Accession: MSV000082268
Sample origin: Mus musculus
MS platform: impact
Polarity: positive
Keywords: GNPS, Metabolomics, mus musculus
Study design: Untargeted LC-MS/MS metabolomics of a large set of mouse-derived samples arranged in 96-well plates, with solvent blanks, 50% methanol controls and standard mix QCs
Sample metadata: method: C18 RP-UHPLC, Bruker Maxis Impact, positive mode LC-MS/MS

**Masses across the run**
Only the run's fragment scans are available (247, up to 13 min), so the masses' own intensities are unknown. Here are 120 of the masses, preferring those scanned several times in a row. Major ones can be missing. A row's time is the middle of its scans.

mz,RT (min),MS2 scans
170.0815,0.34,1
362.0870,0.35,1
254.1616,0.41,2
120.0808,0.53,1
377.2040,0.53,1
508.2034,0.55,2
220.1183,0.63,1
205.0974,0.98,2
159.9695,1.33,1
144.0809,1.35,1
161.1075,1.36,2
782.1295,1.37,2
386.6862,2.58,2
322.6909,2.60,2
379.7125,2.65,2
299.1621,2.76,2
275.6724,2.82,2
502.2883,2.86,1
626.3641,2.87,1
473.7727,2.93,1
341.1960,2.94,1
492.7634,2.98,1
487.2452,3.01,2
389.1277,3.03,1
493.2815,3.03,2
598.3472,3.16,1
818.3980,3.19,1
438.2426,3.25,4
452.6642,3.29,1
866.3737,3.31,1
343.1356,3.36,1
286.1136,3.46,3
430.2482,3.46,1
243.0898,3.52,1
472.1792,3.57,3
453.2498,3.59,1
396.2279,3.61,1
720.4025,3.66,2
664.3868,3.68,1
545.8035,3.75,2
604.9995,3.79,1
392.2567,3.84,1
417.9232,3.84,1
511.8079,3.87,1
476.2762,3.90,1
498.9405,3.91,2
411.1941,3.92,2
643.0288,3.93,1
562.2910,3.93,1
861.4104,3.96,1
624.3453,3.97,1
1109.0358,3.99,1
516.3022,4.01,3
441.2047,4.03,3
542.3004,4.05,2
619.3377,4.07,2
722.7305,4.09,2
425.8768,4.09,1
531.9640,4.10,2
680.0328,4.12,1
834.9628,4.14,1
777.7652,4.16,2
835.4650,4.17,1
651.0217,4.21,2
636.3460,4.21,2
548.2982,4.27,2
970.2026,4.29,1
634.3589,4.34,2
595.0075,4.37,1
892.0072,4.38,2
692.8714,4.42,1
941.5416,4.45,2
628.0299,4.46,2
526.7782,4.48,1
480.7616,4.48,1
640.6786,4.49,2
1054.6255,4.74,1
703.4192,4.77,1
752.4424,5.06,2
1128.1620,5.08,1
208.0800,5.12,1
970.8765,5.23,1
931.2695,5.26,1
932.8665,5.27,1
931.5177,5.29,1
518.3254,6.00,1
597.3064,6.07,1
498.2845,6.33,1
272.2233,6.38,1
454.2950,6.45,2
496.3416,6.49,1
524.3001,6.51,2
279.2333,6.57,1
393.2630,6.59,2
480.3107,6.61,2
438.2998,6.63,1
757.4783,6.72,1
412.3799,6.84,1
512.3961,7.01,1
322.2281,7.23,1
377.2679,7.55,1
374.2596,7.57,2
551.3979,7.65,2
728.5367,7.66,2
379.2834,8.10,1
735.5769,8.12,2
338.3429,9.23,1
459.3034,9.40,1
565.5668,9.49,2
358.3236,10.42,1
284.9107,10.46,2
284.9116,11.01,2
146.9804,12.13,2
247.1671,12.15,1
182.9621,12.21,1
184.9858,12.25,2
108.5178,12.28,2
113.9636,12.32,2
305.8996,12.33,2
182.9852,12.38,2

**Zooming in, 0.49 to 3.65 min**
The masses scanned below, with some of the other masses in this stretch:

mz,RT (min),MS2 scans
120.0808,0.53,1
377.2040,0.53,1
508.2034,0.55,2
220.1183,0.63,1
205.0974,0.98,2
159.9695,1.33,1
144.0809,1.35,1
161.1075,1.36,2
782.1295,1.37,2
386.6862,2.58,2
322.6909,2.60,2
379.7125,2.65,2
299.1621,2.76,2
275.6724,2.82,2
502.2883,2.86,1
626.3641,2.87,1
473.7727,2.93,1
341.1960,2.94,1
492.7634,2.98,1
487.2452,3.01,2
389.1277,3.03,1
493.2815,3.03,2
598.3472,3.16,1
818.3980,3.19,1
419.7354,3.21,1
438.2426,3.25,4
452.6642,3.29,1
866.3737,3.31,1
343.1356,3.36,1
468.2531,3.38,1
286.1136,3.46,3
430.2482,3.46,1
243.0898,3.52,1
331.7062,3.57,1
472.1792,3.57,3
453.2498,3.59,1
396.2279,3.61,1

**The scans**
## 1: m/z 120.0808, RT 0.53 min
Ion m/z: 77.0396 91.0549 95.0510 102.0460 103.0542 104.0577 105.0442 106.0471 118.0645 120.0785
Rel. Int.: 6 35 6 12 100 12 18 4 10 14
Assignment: Composition C8H10N+; not identified further. May be an in-source fragment.
Peaks: 103.0542: C8H7+ (loss of NH3); 102.0460: C8H6+•; 91.0549: C7H7+ (loss of CH3N); 77.0396: C6H5+ (loss of C2H5N)

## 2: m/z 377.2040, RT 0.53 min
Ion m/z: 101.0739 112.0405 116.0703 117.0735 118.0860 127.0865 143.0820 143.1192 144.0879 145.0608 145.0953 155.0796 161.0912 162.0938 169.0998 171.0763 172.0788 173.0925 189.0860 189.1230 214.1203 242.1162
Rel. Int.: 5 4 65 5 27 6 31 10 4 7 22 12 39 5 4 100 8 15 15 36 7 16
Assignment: Ion C15H29N4O7+, likely [M+H]+ of C15H28N4O7; structure open.
Peaks: 214.1203: C9H16N3O3+; 189.1230: C8H17N2O3+; 173.0925: C7H13N2O3+; 171.0763: C7H11N2O3+; 145.0608: C5H9N2O3+; 143.1192: C7H15N2O+; 143.0820: C6H11N2O2+; 127.0865: C6H11N2O+; 118.0860: C5H12NO2+; 116.0703: C5H10NO2+; 112.0405: C5H6NO2+
Structure candidates for C15H28N4O7 [M+H]+, most likely first: CC(NC(=O)C(NC(=O)C(N)CO)C(C)O)C(=O)NC(C(=O)O)C(C)C (in silico): 0.20; none of these: 0.80

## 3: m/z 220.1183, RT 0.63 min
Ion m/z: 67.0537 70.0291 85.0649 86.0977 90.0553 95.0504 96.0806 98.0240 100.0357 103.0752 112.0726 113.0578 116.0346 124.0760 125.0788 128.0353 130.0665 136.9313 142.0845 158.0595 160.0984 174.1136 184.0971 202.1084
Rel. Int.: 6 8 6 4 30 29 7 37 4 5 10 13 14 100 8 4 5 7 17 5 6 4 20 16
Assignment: C9H17NO5, [M+H]+: pantothenic acid or an isomer (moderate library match). O=C(NCCC(=O)O)C(O)C(C)(C)CO. Belongs to Organic oxygen compounds / Organooxygen compounds.
Peaks: 202.1084: C9H16NO4+ (loss of H2O); 184.0971: C9H14NO3+ (loss of 2 H2O); 174.1136: C8H16NO3+ (loss of CH2O2); 160.0984: C7H14NO3+ (loss of C2H4O2); 124.0760: C7H10NO+; 116.0346: C4H6NO3+; 103.0752: C5H11O2+; 98.0240: C4H4NO2+; 96.0806: C6H10N+; 95.0504: C6H7O+; 90.0553: C3H8NO2+; 86.0977: C5H12N+; 85.0649: C5H9O+; 70.0291: C3H4NO+; 67.0537: C5H7+

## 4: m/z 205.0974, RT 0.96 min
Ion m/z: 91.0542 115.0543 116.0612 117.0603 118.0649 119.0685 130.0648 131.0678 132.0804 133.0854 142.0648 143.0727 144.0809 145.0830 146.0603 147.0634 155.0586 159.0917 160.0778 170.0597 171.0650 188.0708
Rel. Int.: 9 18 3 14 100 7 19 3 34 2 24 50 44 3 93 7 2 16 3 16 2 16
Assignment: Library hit: Tryptophan; C11H12N2O2; [M+H]+; NC(Cc1c[nH]c2ccccc12)C(=O)O. Compound class: Organoheterocyclic compounds > Indoles and derivatives.
Peaks: 188.0708: C11H10NO2+ (loss of NH3); 170.0597: C11H8NO+ (loss of H2O + NH3); 159.0917: C10H11N2+ tryptophan immonium; 146.0603: C9H8NO+ (loss of C2H5NO); 144.0809: C10H10N+ (loss of CH3NO2); 143.0727: C10H9N+•; 142.0648: C10H8N+ (loss of CH5NO2); 132.0804: C9H10N+ (*Cc1c[nH]c2ccccc12); 130.0648: C9H8N+ indolylmethyl (quinolinium); 118.0649: C8H8N+ (*c1c[nH]c2ccccc12); 115.0543: C9H7+ (loss of C2H6N2O2); 91.0542: C7H7+

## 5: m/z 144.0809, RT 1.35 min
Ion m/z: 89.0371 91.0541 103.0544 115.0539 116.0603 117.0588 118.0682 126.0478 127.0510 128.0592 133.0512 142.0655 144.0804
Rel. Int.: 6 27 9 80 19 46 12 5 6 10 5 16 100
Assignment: Composition C10H10N+; not identified further. Class: Indoles and derivatives.
Peaks: 144.0804: precursor; 117.0588: C8H7N+•; 115.0539: C9H7+ (loss of CH3N); 103.0544: C8H7+ (loss of C2H3N); 91.0541: C7H7+ (loss of C3H3N)

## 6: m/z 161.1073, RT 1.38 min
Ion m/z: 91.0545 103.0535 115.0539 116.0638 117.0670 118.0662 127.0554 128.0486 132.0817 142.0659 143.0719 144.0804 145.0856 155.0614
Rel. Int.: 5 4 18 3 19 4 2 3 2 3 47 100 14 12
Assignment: [M+H]+ of C10H12N2, probably Tryptamine, NCCc1c[nH]c2ccccc12. Class: Indoles and derivatives.
Peaks: 144.0804: C10H10N+ (loss of NH3); 115.0539: C9H7+ (loss of CH6N2); 103.0535: C8H7+ (loss of C2H6N2); 91.0545: C7H7+ (loss of C3H6N2)
Structure candidates for C10H12N2 [M+H]+, most likely first: Tryptamine, NCCc1c[nH]c2ccccc12: 0.83; none of these: 0.17

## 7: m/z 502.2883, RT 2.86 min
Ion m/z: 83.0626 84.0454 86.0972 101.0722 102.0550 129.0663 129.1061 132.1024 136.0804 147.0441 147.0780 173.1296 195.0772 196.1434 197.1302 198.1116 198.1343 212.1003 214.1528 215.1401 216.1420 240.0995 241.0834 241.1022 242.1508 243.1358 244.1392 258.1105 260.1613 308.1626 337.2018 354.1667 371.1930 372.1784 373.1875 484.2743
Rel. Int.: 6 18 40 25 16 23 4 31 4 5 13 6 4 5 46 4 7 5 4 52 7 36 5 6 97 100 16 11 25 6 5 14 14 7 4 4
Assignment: Composition C22H40N5O8+; not identified further.
Peaks: 372.1784: C16H26N3O7+; 371.1930: C16H27N4O6+; 354.1667: C16H24N3O6+; 308.1626: C15H22N3O4+; 260.1613: C11H22N3O4+; 243.1358: C11H19N2O4+; 242.1508: C11H20N3O3+; 241.0834: C10H13N2O5+; 240.0995: C10H14N3O4+; 215.1401: C10H19N2O3+; 197.1302: C10H17N2O2+; 173.1296: C8H17N2O2+; 147.0780: C5H11N2O3+; 147.0441: C9H7O2+; 132.1024: C6H14NO2+; 129.0663: C5H9N2O2+; 102.0550: C4H8NO2+; 101.0722: C4H9N2O+; 86.0972: C5H12N+; 84.0454: C4H6NO+

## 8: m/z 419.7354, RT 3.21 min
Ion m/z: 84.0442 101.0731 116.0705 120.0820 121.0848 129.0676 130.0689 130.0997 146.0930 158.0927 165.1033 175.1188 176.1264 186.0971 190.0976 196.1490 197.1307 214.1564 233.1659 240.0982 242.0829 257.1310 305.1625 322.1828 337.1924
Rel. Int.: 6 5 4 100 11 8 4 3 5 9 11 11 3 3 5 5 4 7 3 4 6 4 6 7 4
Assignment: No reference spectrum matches. No formula scored well. By mass alone: 120.0820 C8H10N+, 84.0442 C4H6NO+.

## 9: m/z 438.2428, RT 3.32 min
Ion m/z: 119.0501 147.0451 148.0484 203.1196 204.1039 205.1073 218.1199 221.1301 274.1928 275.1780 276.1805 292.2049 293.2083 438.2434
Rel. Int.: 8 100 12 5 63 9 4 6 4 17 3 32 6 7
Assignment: Neutral formula C25H31N3O4 ([M+H]+); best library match Dicoumaroyl Spermidine, SMILES O=C(C=Cc1ccc(O)cc1)NCCCCNCCCNC(=O)C=Cc1ccc(O)cc1. Isomers are not excluded. Compound class: Benzene and substituted derivatives.
Peaks: 438.2434: precursor; 275.1780: C16H23N2O2+; 274.1928: C16H24N3O+; 221.1301: C12H17N2O2+ (*NCCCNC(=O)C=Cc1ccc(O)cc1); 204.1039: C12H14NO2+ (*CCCNC(=O)C=Cc1ccc(O)cc1); 203.1196: C12H15N2O+; 147.0451: C9H7O2+ coumaroyl acylium; 119.0501: C8H7O+ (*C=Cc1ccc(O)cc1)

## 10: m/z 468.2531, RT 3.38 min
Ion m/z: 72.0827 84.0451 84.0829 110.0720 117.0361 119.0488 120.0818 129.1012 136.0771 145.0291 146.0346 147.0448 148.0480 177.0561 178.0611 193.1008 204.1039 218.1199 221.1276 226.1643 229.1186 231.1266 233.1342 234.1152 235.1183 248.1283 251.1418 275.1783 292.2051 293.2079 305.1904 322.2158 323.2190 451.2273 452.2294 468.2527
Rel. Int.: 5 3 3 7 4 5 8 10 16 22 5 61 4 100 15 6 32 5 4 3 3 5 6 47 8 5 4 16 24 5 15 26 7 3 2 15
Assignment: Tentatively COc1cc(C=CC(=O)NCCCCNCCCNC(=O)C=Cc2ccc(O)cc2)ccc1O or a related isomer (C26H33N3O5, [M+H]+).
Peaks: 468.2527: precursor; 305.1904: C22H25O+; 292.2051: C21H26N+; 248.1283: C14H18NO3+; 234.1152: C16H14N2+•; 233.1342: C18H17+; 221.1276: C12H17N2O2+; 204.1039: C12H14NO2+; 193.1008: C15H13+; 177.0561: C10H9O3+; 147.0448: C9H7O2+; 145.0291: C9H5O2+; 136.0771: C8H10NO+; 120.0818: C8H10N+; 119.0488: C8H7O+; 110.0720: C5H8N3+
Structure candidates for C26H33N3O5 [M+H]+, most likely first: COc1cc(C=CC(=O)NCCCCNCCCNC(=O)C=Cc2ccc(O)cc2)ccc1O: 0.07; COc1cc(C=CC(=O)NCCCNCCCCNC(=O)C=Cc2ccc(O)cc2)ccc1O: 0.05; COc1cc(C=CC(=O)N(CCCCN)CCCNC(=O)C=Cc2ccc(O)cc2)ccc1O: 0.04; COc1cc(C=CC(=O)N(CCCN)CCCCNC(=O)C=Cc2ccc(O)cc2)ccc1O: 0.04; COc1cc(C=CC(=O)NCCCN(CCCCN)C(=O)C=Cc2ccc(O)cc2)ccc1O: 0.03; none of these: 0.77

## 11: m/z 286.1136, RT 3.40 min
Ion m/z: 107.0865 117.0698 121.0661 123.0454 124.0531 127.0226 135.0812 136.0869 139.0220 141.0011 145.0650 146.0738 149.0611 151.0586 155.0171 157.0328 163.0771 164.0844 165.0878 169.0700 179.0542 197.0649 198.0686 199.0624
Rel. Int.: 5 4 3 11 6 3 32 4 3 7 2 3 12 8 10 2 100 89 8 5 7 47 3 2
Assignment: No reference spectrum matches. Candidate ion formulas, none certain: C13H20NO4S+ 0.20. By mass alone: 123.0454 C7H7O2+, 107.0865 C8H11+.

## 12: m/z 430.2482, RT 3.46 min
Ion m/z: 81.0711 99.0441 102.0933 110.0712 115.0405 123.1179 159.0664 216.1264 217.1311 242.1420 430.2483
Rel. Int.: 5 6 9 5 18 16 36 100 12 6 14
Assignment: Composition C21H36NO8+; not identified further. Much of the strong signal is not assigned to this ion.

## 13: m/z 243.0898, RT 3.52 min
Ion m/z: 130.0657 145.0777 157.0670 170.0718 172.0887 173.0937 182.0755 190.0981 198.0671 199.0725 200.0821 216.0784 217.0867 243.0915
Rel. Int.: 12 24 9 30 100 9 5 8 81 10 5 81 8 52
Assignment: C12H10N4O2, seen as [M+H]+. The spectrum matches lumichrome, Cc1cc2nc3[nH]c(=O)[nH]c(=O)c3nc2cc1C (MSI level 2). Regioisomers cannot be ruled out by MS2. Belongs to Pteridines and derivatives.
Peaks: 216.0784: C11H10N3O2+ (loss of HCN); 200.0821: C11H10N3O+ (loss of HNCO); 198.0671: C11H8N3O+ (loss of CH3NO); 172.0887: C10H10N3+ (loss of C2HNO2); 170.0718: C10H8N3+ (loss of C2H3NO2); 130.0657: C9H8N+

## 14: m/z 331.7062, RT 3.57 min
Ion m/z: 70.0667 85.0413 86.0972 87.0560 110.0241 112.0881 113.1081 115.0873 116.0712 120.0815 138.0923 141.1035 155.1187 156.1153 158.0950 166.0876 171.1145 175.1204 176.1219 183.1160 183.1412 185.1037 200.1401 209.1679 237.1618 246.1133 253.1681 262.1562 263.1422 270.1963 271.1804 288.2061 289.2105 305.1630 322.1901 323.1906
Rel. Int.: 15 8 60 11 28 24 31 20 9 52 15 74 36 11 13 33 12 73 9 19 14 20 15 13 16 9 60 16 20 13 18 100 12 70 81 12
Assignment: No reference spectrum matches. No formula scored well. By mass alone: 120.0815 C8H10N+, 116.0712 C5H10NO2+, 115.0873 C5H11N2O+, 113.1081 C6H13N2+, 110.0241 C5H4NO2+, 87.0560 C3H7N2O+, 86.0972 C5H12N+.

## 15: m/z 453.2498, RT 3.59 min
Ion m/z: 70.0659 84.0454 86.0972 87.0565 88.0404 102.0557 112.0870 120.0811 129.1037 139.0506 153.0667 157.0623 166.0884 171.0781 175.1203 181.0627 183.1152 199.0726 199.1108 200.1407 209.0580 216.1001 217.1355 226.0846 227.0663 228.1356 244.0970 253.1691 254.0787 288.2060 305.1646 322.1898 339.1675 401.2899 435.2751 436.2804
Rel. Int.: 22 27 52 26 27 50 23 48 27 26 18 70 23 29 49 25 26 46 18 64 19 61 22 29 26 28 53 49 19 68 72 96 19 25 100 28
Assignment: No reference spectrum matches. No formula scored well. By mass alone: 129.1037 C6H13N2O+, 120.0811 C8H10N+, 102.0557 C4H8NO2+, 88.0404 C3H6NO2+, 87.0565 C3H7N2O+, 86.0972 C5H12N+, 84.0454 C4H6NO+, 70.0659 C4H8N+.

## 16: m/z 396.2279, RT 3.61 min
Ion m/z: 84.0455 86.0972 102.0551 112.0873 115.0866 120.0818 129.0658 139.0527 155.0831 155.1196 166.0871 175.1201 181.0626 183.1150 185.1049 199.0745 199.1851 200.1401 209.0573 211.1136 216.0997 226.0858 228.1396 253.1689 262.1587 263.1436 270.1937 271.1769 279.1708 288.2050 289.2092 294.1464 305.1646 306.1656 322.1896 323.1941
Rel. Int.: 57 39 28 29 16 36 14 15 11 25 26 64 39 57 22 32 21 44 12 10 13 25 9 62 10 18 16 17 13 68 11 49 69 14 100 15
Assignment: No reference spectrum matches. No formula scored well. Mass differences fit C3H9NO2 to 305.1646. By mass alone: 155.1196 C8H15N2O+, 129.0658 C5H9N2O2+, 120.0818 C8H10N+, 115.0866 C5H11N2O+, 102.0551 C4H8NO2+, 86.0972 C5H12N+, 84.0455 C4H6NO+.

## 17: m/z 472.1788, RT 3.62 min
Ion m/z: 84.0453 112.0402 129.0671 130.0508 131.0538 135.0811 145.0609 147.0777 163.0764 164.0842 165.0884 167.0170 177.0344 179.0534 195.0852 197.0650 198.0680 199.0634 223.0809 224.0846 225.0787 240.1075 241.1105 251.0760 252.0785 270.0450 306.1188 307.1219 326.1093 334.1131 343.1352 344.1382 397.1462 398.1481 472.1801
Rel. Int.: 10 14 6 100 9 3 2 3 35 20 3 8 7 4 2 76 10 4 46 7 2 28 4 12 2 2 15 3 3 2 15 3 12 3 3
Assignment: Tentatively CC(C)(C)c1cc(O)c(SCC(NC(=O)CCC(N)C(=O)O)C(=O)NCC(=O)O)cc1O or a related isomer (C20H29N3O8S, [M+H]+). Class: Carboxylic acids and derivatives.
Peaks: 472.1801: precursor; 397.1462: C18H25N2O6S+ (loss of C2H5NO2); 343.1352: C15H23N2O5S+; 179.0534: C10H11OS+; 167.0170: C8H7O2S+; 164.0842: C10H12O2+•; 163.0764: C10H11O2+; 130.0508: C5H8NO3+; 129.0671: C5H9N2O2+; 112.0402: C5H6NO2+; 84.0453: C4H6NO+
Structure candidates for C20H29N3O8S [M+H]+, most likely first: CC(C)(C)c1cc(O)c(SCC(NC(=O)CCC(N)C(=O)O)C(=O)NCC(=O)O)cc1O: 0.12; none of these: 0.88

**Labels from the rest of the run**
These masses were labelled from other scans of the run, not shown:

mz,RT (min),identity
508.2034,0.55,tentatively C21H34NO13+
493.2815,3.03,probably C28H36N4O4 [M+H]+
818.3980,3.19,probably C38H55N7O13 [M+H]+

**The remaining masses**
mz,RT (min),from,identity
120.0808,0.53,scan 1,C8H10N+
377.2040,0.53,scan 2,probably C15H28N4O7 [M+H]+
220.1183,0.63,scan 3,"tentatively pantothenic acid or an isomer, C9H17NO5 [M+H]+"
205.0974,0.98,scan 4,"putatively Tryptophan, C11H12N2O2 [M+H]+"
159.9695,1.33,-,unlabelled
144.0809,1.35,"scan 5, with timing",probably [M+H-NH3]+ of the molecule that gives 161.1075 (likely Tryptamine)
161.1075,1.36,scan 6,"likely Tryptamine, C10H12N2 [M+H]+"
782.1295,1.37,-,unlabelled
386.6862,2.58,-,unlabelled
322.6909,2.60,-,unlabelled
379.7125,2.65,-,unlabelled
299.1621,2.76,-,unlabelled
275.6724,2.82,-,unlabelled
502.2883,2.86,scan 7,C22H40N5O8+
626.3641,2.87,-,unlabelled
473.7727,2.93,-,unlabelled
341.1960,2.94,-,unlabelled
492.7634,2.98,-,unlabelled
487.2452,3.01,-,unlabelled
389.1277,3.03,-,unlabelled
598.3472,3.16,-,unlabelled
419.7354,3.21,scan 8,unlabelled
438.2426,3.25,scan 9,"putatively Dicoumaroyl Spermidine, C25H31N3O4 [M+H]+"
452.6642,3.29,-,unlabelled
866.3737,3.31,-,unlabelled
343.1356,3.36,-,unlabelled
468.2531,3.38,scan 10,"tentatively COc1cc(C=CC(=O)NCCCCNCCCNC(=O)C=Cc2ccc(O)cc2)ccc1O or an isomer, C26H33N3O5 [M+H]+"
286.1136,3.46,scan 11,unlabelled
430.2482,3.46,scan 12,probably C21H36NO8+ (the spectrum may be mixed)
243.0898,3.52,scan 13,"putatively lumichrome, C12H10N4O2 [M+H]+"
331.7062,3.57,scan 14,unlabelled
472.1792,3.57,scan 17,"tentatively CC(C)(C)c1cc(O)c(SCC(NC(=O)CCC(N)C(=O)O)C(=O)NCC(=O)O)cc1O or an isomer, C20H29N3O8S [M+H]+"
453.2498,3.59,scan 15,unlabelled
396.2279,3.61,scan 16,unlabelled

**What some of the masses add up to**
- At 1.36 min, 2 masses probably come from one molecule, likely Tryptamine (C10H12N2): 161.1075 [M+H]+ and 144.0809 [M+H-NH3]+.